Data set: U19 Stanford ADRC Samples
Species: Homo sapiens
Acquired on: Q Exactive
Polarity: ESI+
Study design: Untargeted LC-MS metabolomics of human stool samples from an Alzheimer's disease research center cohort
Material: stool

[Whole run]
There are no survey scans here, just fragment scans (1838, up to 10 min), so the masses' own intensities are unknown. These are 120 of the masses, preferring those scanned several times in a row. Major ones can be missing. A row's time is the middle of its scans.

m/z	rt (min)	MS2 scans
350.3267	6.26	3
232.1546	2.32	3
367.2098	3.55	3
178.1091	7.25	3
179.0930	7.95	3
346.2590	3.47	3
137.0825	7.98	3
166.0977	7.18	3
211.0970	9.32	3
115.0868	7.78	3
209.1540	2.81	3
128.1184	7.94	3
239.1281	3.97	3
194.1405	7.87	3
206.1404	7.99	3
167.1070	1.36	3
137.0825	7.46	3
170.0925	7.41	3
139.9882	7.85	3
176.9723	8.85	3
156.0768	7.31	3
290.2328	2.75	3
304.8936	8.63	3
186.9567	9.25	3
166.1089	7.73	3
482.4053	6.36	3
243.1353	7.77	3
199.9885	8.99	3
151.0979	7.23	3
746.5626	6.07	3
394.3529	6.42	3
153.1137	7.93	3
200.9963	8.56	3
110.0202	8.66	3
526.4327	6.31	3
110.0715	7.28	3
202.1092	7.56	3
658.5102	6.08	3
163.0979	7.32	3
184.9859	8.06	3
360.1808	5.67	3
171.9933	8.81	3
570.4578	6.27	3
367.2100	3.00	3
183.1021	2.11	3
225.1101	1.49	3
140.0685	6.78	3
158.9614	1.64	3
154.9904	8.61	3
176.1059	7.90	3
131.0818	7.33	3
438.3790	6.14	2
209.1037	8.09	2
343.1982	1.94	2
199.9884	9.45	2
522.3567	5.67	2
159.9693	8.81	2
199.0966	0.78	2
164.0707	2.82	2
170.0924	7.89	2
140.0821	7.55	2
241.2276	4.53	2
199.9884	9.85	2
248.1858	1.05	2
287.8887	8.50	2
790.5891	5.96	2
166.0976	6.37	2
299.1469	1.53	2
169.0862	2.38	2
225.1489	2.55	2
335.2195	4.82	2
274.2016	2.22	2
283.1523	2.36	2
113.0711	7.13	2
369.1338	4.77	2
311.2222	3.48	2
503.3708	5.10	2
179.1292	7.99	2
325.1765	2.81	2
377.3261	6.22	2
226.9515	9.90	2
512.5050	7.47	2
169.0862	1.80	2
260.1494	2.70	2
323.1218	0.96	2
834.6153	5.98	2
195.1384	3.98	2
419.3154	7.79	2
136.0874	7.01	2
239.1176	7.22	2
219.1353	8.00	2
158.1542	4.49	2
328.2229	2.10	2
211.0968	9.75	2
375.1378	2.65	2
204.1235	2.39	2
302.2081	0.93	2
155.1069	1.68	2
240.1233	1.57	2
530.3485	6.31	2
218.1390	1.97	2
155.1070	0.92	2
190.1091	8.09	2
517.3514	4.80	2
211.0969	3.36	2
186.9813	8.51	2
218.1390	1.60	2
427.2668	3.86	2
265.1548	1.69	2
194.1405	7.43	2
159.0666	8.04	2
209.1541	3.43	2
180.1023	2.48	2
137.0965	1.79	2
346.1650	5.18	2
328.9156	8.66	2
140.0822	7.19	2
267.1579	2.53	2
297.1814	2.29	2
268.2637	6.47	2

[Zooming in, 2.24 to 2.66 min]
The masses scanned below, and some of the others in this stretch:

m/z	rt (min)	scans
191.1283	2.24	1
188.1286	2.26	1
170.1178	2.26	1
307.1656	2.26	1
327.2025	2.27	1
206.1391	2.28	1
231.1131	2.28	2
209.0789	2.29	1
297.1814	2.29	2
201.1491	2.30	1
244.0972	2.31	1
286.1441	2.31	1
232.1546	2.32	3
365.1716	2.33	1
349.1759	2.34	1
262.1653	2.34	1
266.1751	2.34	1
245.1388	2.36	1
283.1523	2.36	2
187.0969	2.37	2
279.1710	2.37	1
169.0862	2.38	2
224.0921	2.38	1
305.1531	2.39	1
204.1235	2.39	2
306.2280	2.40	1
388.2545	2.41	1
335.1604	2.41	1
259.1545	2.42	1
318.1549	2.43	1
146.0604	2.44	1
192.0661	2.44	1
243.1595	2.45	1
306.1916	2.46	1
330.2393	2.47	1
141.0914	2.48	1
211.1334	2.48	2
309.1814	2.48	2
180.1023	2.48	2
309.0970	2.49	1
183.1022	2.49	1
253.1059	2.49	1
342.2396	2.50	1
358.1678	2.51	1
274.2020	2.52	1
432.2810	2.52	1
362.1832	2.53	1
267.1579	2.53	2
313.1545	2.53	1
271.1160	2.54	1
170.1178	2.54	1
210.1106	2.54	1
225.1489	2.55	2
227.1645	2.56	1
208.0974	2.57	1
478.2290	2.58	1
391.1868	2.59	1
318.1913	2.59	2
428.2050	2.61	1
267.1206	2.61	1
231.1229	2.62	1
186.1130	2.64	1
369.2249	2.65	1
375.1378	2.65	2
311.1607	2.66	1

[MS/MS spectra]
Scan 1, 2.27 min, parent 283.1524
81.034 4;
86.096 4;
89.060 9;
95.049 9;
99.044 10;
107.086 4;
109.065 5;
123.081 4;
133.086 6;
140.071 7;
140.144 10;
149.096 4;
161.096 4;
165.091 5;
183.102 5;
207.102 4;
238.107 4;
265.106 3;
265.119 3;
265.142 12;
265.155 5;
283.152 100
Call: Neutral losses: H2O to 265.142. Low-mass fragments fit 149.096 C10H13O+, 140.144 C9H18N+, 133.086 C6H13O3+, 123.081 C8H11O+, 109.065 C7H9O+, 107.086 C8H11+, 99.044 C5H7O2+, 95.049 C6H7O+, 89.060 C4H9O2+, 86.096 C5H12N+, 81.034 C5H5O+. Possible markers: 133.086 (polyethylene glycol unit), 89.060 (polyethylene glycol unit), 86.096 (leucine or isoleucine immonium). No formula scored well. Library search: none.

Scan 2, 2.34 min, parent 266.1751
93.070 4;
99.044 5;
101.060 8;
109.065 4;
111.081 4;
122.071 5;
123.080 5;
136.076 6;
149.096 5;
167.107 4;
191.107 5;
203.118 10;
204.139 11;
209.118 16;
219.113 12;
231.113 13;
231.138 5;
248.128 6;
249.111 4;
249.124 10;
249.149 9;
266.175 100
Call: Ion formula probably C15H24NO3+. Estimated probability 0.86.
Peaks:
  93.070 C7H9+
  99.044 C5H7O2+
  101.060 C5H9O2+
  109.065 C7H9O+
  111.081 C7H11O+
  123.080 C8H11O+
  149.096 C10H13O+
  167.107 C10H15O2+ loss of C5H9NO
  191.107 C12H15O2+ loss of C3H9NO
  204.139 C13H18NO+ loss of C2H6O2
  209.118 C12H17O3+ loss of C3H7N
  231.138 C15H19O2+ loss of H2O + NH3
  249.149 C15H21O3+ loss of NH3
  266.175 C15H24NO3+ precursor

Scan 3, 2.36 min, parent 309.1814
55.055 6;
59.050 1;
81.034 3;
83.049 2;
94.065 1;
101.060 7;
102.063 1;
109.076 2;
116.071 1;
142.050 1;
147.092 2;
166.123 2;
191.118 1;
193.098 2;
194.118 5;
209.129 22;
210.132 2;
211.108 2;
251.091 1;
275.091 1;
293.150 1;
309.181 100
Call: Ion formula probably C16H25N2O4+. Estimated probability 0.58.
Peaks:
  55.055 C4H7+
  81.034 C5H5O+
  83.049 C5H7O+
  101.060 C5H9O2+
  109.076 C6H9N2+
  116.071 C5H10NO2+
  147.092 C9H11N2+
  166.123 C10H16NO+
  191.118 C11H15N2O+
  193.098 C10H13N2O2+
  194.118 C11H16NO2+
  209.129 C11H17N2O2+
  211.108 C10H15N2O3+ loss of C6H10O
  293.150 C15H21N2O4+ loss of CH4
  309.181 C16H25N2O4+ precursor

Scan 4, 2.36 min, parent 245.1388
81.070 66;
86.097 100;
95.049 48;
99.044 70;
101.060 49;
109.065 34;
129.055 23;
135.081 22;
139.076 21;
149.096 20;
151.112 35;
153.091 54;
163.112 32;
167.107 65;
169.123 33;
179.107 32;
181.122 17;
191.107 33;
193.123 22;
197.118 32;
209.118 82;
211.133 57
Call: Neutral losses: 2 H2O to 209.118, 3 H2O to 191.107, CH2O2 + H2O to 181.122. Low-mass fragments fit 169.123 C10H17O2+, 151.112 C10H15O+, 139.076 C8H11O2+, 129.055 C6H9O3+, 109.065 C7H9O+, 101.060 C5H9O2+, 99.044 C5H7O2+, 95.049 C6H7O+, 86.097 C5H12N+, 81.070 C6H9+. Possible markers: 86.097 (leucine or isoleucine immonium). No formula scored well. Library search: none.

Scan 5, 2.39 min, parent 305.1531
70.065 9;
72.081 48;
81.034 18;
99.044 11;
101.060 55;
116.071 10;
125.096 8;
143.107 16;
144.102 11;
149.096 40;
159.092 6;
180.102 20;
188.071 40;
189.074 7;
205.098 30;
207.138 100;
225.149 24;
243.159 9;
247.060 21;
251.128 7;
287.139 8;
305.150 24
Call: Ion C13H25N2O4S+, likely [M+H]+ of C13H24N2O4S; structure open. A better scan would help confirm this. Estimated probability 0.74.
Peaks:
  70.065 C4H8N+
  72.081 C4H10N+
  81.034 C5H5O+
  99.044 C5H7O2+
  101.060 C5H9O2+
  116.071 C5H10NO2+
  125.096 C8H13O+
  143.107 C8H15O2+
  144.102 C7H14NO2+
  149.096 C10H13O+
  159.092 C10H11N2+
  180.102 C10H14NO2+
  205.098 C11H13N2O2+
  207.138 C13H19O2+
  225.149 C13H21O3+ loss of H4N2OS
  243.159 C13H23O4+ loss of H2N2S

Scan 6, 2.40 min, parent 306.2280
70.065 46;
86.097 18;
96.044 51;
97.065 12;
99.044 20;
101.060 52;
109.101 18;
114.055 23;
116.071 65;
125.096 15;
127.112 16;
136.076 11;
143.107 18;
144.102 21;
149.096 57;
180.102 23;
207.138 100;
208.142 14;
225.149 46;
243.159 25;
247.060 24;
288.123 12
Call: Ion formula probably C15H32NO5+. A better scan would help confirm this. Estimated probability 0.79.
Peaks:
  97.065 C6H9O+
  99.044 C5H7O2+
  101.060 C5H9O2+
  109.101 C8H13+
  125.096 C8H13O+
  127.112 C8H15O+
  143.107 C8H15O2+
  149.096 C10H13O+
  207.138 C13H19O2+
  225.149 C13H21O3+
  243.159 C13H23O4+

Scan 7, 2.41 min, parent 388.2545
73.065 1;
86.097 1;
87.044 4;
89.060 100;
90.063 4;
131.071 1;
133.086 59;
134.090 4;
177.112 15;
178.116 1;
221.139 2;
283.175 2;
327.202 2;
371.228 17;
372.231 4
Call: [M+NH4]+ of C16H34O9, probably Octaethylene glycol, OCCOCCOCCOCCOCCOCCOCCOCCO. Estimated probability 0.90. Likely class: Organooxygen compounds.
Peaks:
  89.060 C4H9O2+ from *CCOCCO
  133.086 C6H13O3+ from *CCOCCOCCO
  177.112 C8H17O4+ from *CCOCCOCCOCCO
  371.228 C16H35O9+ loss of NH3
Candidates for C16H34O9 [M+NH4]+, with the chance of each:
  Octaethylene glycol, OCCOCCOCCOCCOCCOCCOCCOCCO: 90%
  not listed: 10%

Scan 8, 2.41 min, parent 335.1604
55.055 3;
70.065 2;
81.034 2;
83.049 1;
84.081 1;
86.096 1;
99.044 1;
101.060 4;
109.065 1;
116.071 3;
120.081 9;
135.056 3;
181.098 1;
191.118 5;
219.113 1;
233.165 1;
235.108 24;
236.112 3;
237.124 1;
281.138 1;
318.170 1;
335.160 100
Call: Ion formula probably C17H23N2O5+. A better scan would help confirm this. Estimated probability 0.83.
Peaks:
  55.055 C4H7+
  70.065 C4H8N+
  81.034 C5H5O+
  83.049 C5H7O+
  84.081 C5H10N+
  86.096 C5H12N+
  99.044 C5H7O2+
  101.060 C5H9O2+
  109.065 C7H9O+
  116.071 C5H10NO2+
  120.081 C8H10N+
  135.056 C7H7N2O+
  181.098 C9H13N2O2+
  191.118 C11H15N2O+
  219.113 C12H15N2O2+
  233.165 C14H21N2O+
  235.108 C12H15N2O3+
  237.124 C12H17N2O3+ loss of C5H6O2
  281.138 C15H21O5+ loss of C2H2N2
  335.160 C17H23N2O5+ precursor

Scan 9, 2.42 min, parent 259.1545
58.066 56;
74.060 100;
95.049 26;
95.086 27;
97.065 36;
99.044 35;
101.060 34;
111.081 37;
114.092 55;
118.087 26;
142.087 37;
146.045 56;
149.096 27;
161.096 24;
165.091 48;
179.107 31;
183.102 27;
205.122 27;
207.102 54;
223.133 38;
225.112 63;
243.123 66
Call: Ion formula C13H23O5+; adduct and structure open. A better scan would help confirm this. Estimated probability 0.91.
Peaks:
  95.049 C6H7O+
  95.086 C7H11+
  97.065 C6H9O+
  99.044 C5H7O2+
  101.060 C5H9O2+
  111.081 C7H11O+
  149.096 C10H13O+
  161.096 C11H13O+
  165.091 C10H13O2+
  179.107 C11H15O2+
  183.102 C10H15O3+ loss of C3H8O2
  205.122 C13H17O2+ loss of 3 H2O
  207.102 C12H15O3+
  223.133 C13H19O3+ loss of 2 H2O
  225.112 C12H17O4+
  243.123 C12H19O5+ loss of CH4

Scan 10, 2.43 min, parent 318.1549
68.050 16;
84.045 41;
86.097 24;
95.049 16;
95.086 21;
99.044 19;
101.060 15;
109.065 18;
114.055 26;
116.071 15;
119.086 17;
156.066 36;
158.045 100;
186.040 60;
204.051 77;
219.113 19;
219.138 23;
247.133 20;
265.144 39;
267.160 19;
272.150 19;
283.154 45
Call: Ion formula probably C14H24NO7+. Estimated probability 0.58.
Peaks:
  68.050 C4H6N+
  84.045 C4H6NO+
  86.097 C5H12N+
  95.049 C6H7O+
  95.086 C7H11+
  99.044 C5H7O2+
  101.060 C5H9O2+
  109.065 C7H9O+
  114.055 C5H8NO2+
  116.071 C5H10NO2+
  119.086 C9H11+
  156.066 C7H10NO3+
  158.045 C6H8NO4+
  186.040 C7H8NO5+
  204.051 C7H10NO6+
  272.150 C13H22NO5+ loss of CH2O2

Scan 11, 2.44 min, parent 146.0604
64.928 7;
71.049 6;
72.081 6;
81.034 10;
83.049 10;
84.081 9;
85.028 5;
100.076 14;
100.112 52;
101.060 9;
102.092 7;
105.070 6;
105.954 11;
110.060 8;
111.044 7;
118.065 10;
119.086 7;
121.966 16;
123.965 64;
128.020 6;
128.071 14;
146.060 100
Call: Ion formula probably C9H8NO+. Much of the strong signal is not assigned to this ion.

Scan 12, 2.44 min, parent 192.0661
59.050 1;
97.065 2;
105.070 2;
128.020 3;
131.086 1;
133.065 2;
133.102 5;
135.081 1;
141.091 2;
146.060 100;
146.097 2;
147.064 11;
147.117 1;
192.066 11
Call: [M+H]+ of C10H9NO3; best candidate, uncertain: 5-hydroxyindole-3-acetic acid, O=C(O)Cc1c[nH]c2ccc(O)cc12. Estimated probability 0.56. Likely class: Indoles and derivatives.
Peaks:
  146.060 C9H8NO+ loss of CH2O2
  192.066 C10H10NO3+ precursor
Candidates for C10H9NO3 [M+H]+, with the chance of each:
  5-hydroxyindole-3-acetic acid, O=C(O)Cc1c[nH]c2ccc(O)cc12: 56%
  (2-oxo-2,3-dihydro-1H-indol-3-yl)acetic acid, O=C(O)CC1C(O)=Nc2ccccc21: 7%
  not listed: 37%

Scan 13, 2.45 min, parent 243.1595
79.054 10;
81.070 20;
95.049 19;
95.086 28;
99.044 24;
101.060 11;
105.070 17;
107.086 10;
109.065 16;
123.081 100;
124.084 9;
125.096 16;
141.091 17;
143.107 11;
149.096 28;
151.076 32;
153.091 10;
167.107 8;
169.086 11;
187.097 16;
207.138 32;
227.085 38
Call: Ion C13H23O4+, likely [M+H]+ of C13H22O4; structure open. Estimated probability 0.86.
Peaks:
  79.054 C6H7+
  81.070 C6H9+
  95.049 C6H7O+
  95.086 C7H11+
  99.044 C5H7O2+
  101.060 C5H9O2+
  105.070 C8H9+
  107.086 C8H11+
  109.065 C7H9O+
  123.081 C8H11O+
  125.096 C8H13O+
  141.091 C8H13O2+
  143.107 C8H15O2+
  149.096 C10H13O+
  153.091 C9H13O2+ loss of C4H10O2
  167.107 C10H15O2+ loss of C3H8O2
  169.086 C9H13O3+ loss of C4H10O
  187.097 C9H15O4+ loss of C4H8
  207.138 C13H19O2+ loss of 2 H2O

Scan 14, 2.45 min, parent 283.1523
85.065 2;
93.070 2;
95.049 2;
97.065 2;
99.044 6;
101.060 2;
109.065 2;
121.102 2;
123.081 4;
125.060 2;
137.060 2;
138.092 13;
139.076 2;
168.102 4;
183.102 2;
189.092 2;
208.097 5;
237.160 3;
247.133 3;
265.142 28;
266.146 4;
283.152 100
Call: Ion formula probably C13H24NaO5+. This spectrum alone may not be enough to confirm it. Estimated probability 0.63.
Peaks:
  85.065 C5H9O+
  93.070 C7H9+
  95.049 C6H7O+
  97.065 C6H9O+
  99.044 C5H7O2+
  101.060 C5H9O2+
  109.065 C7H9O+
  121.102 C9H13+
  123.081 C8H11O+
  125.060 C7H9O2+
  137.060 C8H9O2+
  139.076 C8H11O2+
  183.102 C10H15O3+
  265.142 C13H22NaO4+ loss of H2O
  283.152 C13H24NaO5+ precursor

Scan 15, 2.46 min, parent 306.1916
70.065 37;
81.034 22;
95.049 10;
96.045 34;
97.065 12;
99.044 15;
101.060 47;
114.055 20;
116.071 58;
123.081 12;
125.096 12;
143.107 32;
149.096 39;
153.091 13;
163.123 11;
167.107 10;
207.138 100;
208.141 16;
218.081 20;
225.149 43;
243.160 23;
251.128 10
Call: Ion formula probably C14H28NO6+. Estimated probability 0.61.
Peaks:
  81.034 C5H5O+
  95.049 C6H7O+
  97.065 C6H9O+
  99.044 C5H7O2+
  101.060 C5H9O2+
  123.081 C8H11O+
  125.096 C8H13O+
  143.107 C8H15O2+
  149.096 C10H13O+
  153.091 C9H13O2+
  167.107 C10H15O2+
  207.138 C13H19O2+
  225.149 C13H21O3+
  243.160 C13H23O4+ loss of CH5NO2

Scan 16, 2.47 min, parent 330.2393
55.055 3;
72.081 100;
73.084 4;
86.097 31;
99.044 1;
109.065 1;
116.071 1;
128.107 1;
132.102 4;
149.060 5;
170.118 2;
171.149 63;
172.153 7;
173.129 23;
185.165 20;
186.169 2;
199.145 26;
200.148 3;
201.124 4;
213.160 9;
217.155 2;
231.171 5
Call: Ion C16H32N3O4+, likely [M+H]+ of C16H31N3O4; structure open. Estimated probability 0.97.
Peaks:
  72.081 C4H10N+
  86.097 C5H12N+
  132.102 C6H14NO2+
  149.060 C9H9O2+
  171.149 C9H19N2O+
  173.129 C8H17N2O2+
  185.165 C10H21N2O+
  199.145 C10H19N2O2+
  201.124 C9H17N2O3+
  213.160 C11H21N2O2+
  231.171 C11H23N2O3+ loss of C5H9NO
Candidates for C16H31N3O4 [M+H]+, with the chance of each:
  Val-Val-Leu, CC(C)CC(NC(=O)C(NC(=O)C(N)C(C)C)C(C)C)C(=O)O: 29%
  Val-Val-Ile, CCC(C)C(NC(=O)C(NC(=O)C(N)C(C)C)C(C)C)C(=O)O: 18%
  not listed: 53%

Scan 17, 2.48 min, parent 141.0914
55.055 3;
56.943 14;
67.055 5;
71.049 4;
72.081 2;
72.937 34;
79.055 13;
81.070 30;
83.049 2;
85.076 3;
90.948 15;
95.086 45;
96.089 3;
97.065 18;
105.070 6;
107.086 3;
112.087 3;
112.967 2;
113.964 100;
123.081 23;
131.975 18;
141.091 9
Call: Ion formula C8H13O2+; adduct and structure open. Much of the strong signal is not assigned to this ion.

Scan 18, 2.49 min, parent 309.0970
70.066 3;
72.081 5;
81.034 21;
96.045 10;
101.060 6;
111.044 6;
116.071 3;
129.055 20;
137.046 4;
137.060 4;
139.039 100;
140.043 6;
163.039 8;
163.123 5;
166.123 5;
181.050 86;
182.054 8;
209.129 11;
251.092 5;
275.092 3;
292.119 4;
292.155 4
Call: Ion formula probably C15H17O7+. Estimated probability 0.88.
Peaks:
  81.034 C5H5O+
  101.060 C5H9O2+
  111.044 C6H7O2+
  129.055 C6H9O3+
  137.060 C8H9O2+
  139.039 C7H7O3+
  163.039 C9H7O3+
  181.050 C9H9O4+
  251.092 C13H15O5+ loss of C2H2O2

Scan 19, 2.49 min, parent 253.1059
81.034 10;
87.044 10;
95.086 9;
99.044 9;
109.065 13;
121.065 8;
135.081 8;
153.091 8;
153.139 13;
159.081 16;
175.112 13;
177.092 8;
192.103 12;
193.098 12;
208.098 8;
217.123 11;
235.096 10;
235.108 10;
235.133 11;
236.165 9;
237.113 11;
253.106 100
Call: Ion formula probably C11H18NaO5+. Another ion of the same compound would help confirm this.

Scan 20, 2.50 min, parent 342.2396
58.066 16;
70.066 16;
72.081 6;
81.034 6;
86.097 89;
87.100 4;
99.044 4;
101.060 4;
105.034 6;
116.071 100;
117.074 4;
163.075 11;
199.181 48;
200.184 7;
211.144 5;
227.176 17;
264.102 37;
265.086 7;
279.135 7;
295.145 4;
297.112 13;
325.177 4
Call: Ion C17H32N3O4+, likely [M+H]+ of C17H31N3O4; structure open. Estimated probability 0.95.
Peaks:
  58.066 C3H8N+
  70.066 C4H8N+
  72.081 C4H10N+
  81.034 C5H5O+
  86.097 C5H12N+
  99.044 C5H7O2+
  101.060 C5H9O2+
  105.034 C7H5O+
  116.071 C5H10NO2+
  163.075 C10H11O2+
  199.181 C11H23N2O+
  211.144 C11H19N2O2+
  227.176 C12H23N2O2+
Candidates for C17H31N3O4 [M+H]+, with the chance of each:
  Ile-Ile-Pro, CCC(C)C(N)C(=O)NC(C(=O)N1CCCC1C(=O)O)C(C)CC: 8%
  Ile-Leu-Pro, CCC(C)C(N)C(=O)NC(CC(C)C)C(=O)N1CCCC1C(=O)O: 5%
  Leu-Ile-Pro, CCC(C)C(NC(=O)C(N)CC(C)C)C(=O)N1CCCC1C(=O)O: 4%
  not listed: 83%

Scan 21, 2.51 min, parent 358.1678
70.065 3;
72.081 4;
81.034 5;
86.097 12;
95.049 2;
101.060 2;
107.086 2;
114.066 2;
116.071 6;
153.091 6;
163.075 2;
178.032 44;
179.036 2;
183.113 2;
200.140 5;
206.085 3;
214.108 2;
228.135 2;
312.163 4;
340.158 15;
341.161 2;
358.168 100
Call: Neutral losses: H2O to 340.158, CH2O2 to 312.163. Low-mass fragments fit 116.071 C5H10NO2+, 114.066 C4H8N3O+, 101.060 C5H9O2+, 95.049 C6H7O+, 86.097 C5H12N+, 81.034 C5H5O+, 72.081 C4H10N+, 70.065 C4H8N+. Possible markers: 86.097 (leucine or isoleucine immonium). Tentative formulas, best first: C17H28NO5S+, score 0.15. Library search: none.

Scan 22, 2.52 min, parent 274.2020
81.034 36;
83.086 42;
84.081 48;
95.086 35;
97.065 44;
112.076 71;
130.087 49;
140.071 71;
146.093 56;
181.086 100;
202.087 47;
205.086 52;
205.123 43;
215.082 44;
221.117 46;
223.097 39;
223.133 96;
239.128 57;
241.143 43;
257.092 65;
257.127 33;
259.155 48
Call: Ion formula probably C14H28NO4+. A better scan would help confirm this.

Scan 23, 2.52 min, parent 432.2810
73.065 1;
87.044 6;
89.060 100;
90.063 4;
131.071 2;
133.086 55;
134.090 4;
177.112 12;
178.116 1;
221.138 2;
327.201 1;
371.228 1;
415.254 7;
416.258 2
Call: [M+NH4]+ of C18H38O10, probably Nonaethylene glycol, OCCOCCOCCOCCOCCOCCOCCOCCOCCO. Estimated probability 0.88. Likely class: Organooxygen compounds.
Peaks:
  87.044 C4H7O2+
  89.060 C4H9O2+ from *CCOCCO
  133.086 C6H13O3+ from *CCOCCOCCO
  177.112 C8H17O4+ from *CCOCCOCCOCCO
  415.254 C18H39O10+ loss of NH3
Candidates for C18H38O10 [M+NH4]+, with the chance of each:
  Nonaethylene glycol, OCCOCCOCCOCCOCCOCCOCCOCCOCCO: 88%
  not listed: 12%

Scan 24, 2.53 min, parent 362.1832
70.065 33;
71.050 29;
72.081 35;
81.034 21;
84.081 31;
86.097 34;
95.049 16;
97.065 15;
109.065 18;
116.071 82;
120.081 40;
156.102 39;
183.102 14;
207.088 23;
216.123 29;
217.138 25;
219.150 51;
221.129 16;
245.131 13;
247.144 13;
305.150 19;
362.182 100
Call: Low-mass fragments fit 156.102 C8H14NO2+, 120.081 C8H10N+, 116.071 C5H10NO2+, 109.065 C7H9O+, 97.065 C6H9O+, 95.049 C6H7O+, 86.097 C5H12N+, 84.081 C5H10N+, 81.034 C5H5O+, 72.081 C4H10N+, 71.050 C4H7O+, 70.065 C4H8N+. Possible markers: 120.081 (phenylalanine immonium), 86.097 (leucine or isoleucine immonium), 84.081 (lysine or pipecolate immonium). No formula scored well. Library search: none.

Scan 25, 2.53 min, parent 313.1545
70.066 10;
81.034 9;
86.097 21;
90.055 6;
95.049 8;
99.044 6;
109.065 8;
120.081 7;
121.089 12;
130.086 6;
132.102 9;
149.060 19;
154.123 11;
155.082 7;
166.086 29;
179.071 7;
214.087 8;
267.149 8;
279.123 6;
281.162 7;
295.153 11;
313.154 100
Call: Ion formula probably C18H21N2O3+. Estimated probability 0.58.
Peaks:
  70.066 C4H8N+
  81.034 C5H5O+
  86.097 C5H12N+
  90.055 C3H8NO2+
  95.049 C6H7O+
  99.044 C5H7O2+
  109.065 C7H9O+
  120.081 C8H10N+
  121.089 C8H11N+•
  130.086 C6H12NO2+
  132.102 C6H14NO2+
  149.060 C9H9O2+
  154.123 C9H16NO+
  155.082 C7H11N2O2+
  166.086 C9H12NO2+
  179.071 C10H11O3+
  214.087 C13H12NO2+ loss of C5H9NO
  267.149 C17H19N2O+ loss of CH2O2
  313.154 C18H21N2O3+ precursor

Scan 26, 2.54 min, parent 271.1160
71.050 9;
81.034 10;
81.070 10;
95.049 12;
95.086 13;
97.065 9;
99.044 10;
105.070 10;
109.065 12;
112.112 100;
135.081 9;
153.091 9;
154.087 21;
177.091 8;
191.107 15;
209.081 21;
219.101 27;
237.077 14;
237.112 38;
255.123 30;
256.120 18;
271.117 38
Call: Ion formula probably C11H20NaO6+. This spectrum alone may not be enough to confirm it. Much of the strong signal is not assigned to this ion.

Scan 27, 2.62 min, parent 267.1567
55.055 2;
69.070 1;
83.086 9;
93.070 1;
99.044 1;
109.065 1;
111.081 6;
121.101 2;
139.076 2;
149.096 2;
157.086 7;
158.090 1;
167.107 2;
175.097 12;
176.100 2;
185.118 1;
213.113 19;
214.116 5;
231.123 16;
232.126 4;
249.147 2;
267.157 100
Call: Ion C13H24NaO4+, likely [M+Na]+ of C13H24O4; structure open.

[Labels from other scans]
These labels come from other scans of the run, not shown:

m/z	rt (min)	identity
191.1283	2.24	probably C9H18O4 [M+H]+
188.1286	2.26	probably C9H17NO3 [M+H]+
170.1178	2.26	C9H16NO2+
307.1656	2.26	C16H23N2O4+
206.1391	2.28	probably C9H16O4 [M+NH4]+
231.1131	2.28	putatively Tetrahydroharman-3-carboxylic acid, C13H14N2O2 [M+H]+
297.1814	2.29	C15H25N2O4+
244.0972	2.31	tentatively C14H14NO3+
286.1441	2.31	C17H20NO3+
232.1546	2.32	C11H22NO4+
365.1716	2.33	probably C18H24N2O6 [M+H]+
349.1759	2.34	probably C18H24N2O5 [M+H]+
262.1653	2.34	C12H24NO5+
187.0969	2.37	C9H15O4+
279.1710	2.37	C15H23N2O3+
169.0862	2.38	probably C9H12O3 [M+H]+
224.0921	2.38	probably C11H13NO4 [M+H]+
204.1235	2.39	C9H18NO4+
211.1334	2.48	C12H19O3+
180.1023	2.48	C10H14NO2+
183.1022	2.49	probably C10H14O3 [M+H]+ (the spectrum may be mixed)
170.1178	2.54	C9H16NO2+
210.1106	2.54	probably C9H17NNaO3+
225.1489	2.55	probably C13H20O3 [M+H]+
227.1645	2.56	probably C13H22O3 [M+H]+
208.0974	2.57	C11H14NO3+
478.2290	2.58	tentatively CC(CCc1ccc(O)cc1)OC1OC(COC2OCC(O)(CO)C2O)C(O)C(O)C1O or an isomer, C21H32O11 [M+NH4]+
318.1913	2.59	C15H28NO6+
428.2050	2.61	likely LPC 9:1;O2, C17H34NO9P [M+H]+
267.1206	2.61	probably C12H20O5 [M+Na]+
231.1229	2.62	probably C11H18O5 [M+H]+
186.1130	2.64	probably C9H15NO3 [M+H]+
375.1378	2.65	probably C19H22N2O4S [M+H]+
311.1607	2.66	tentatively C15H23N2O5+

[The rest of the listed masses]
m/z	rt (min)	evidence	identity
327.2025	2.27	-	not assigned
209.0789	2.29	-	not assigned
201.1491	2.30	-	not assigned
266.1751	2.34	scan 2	tentatively C15H24NO3+
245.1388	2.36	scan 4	not assigned
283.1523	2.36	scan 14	tentatively C13H24NaO5+
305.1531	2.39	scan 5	probably C13H24N2O4S [M+H]+
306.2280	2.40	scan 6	tentatively C15H32NO5+
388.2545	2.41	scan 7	likely Octaethylene glycol, C16H34O9 [M+NH4]+, usually a lab contaminant
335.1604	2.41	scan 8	tentatively C17H23N2O5+
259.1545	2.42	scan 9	probably C13H23O5+
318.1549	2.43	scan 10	tentatively C14H24NO7+
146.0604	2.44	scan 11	tentatively C9H8NO+ (the spectrum may be mixed)
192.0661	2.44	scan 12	tentatively 5-hydroxyindole-3-acetic acid, C10H9NO3 [M+H]+
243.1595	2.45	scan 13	probably C13H22O4 [M+H]+
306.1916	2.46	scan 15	tentatively C14H28NO6+
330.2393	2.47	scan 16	probably C16H31N3O4 [M+H]+
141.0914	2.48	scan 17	probably C8H13O2+ (the spectrum may be mixed)
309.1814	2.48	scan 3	tentatively C16H25N2O4+
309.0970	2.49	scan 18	tentatively C15H17O7+
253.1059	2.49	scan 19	tentatively C11H18NaO5+
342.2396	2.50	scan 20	probably C17H31N3O4 [M+H]+
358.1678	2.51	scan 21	not assigned
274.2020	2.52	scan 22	tentatively C14H28NO4+
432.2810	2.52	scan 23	likely Nonaethylene glycol, C18H38O10 [M+NH4]+, usually a lab contaminant
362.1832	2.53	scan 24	not assigned
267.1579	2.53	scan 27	probably C13H24O4 [M+Na]+
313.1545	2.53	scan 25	tentatively C18H21N2O3+
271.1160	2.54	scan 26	tentatively C11H20NaO6+ (the spectrum may be mixed)
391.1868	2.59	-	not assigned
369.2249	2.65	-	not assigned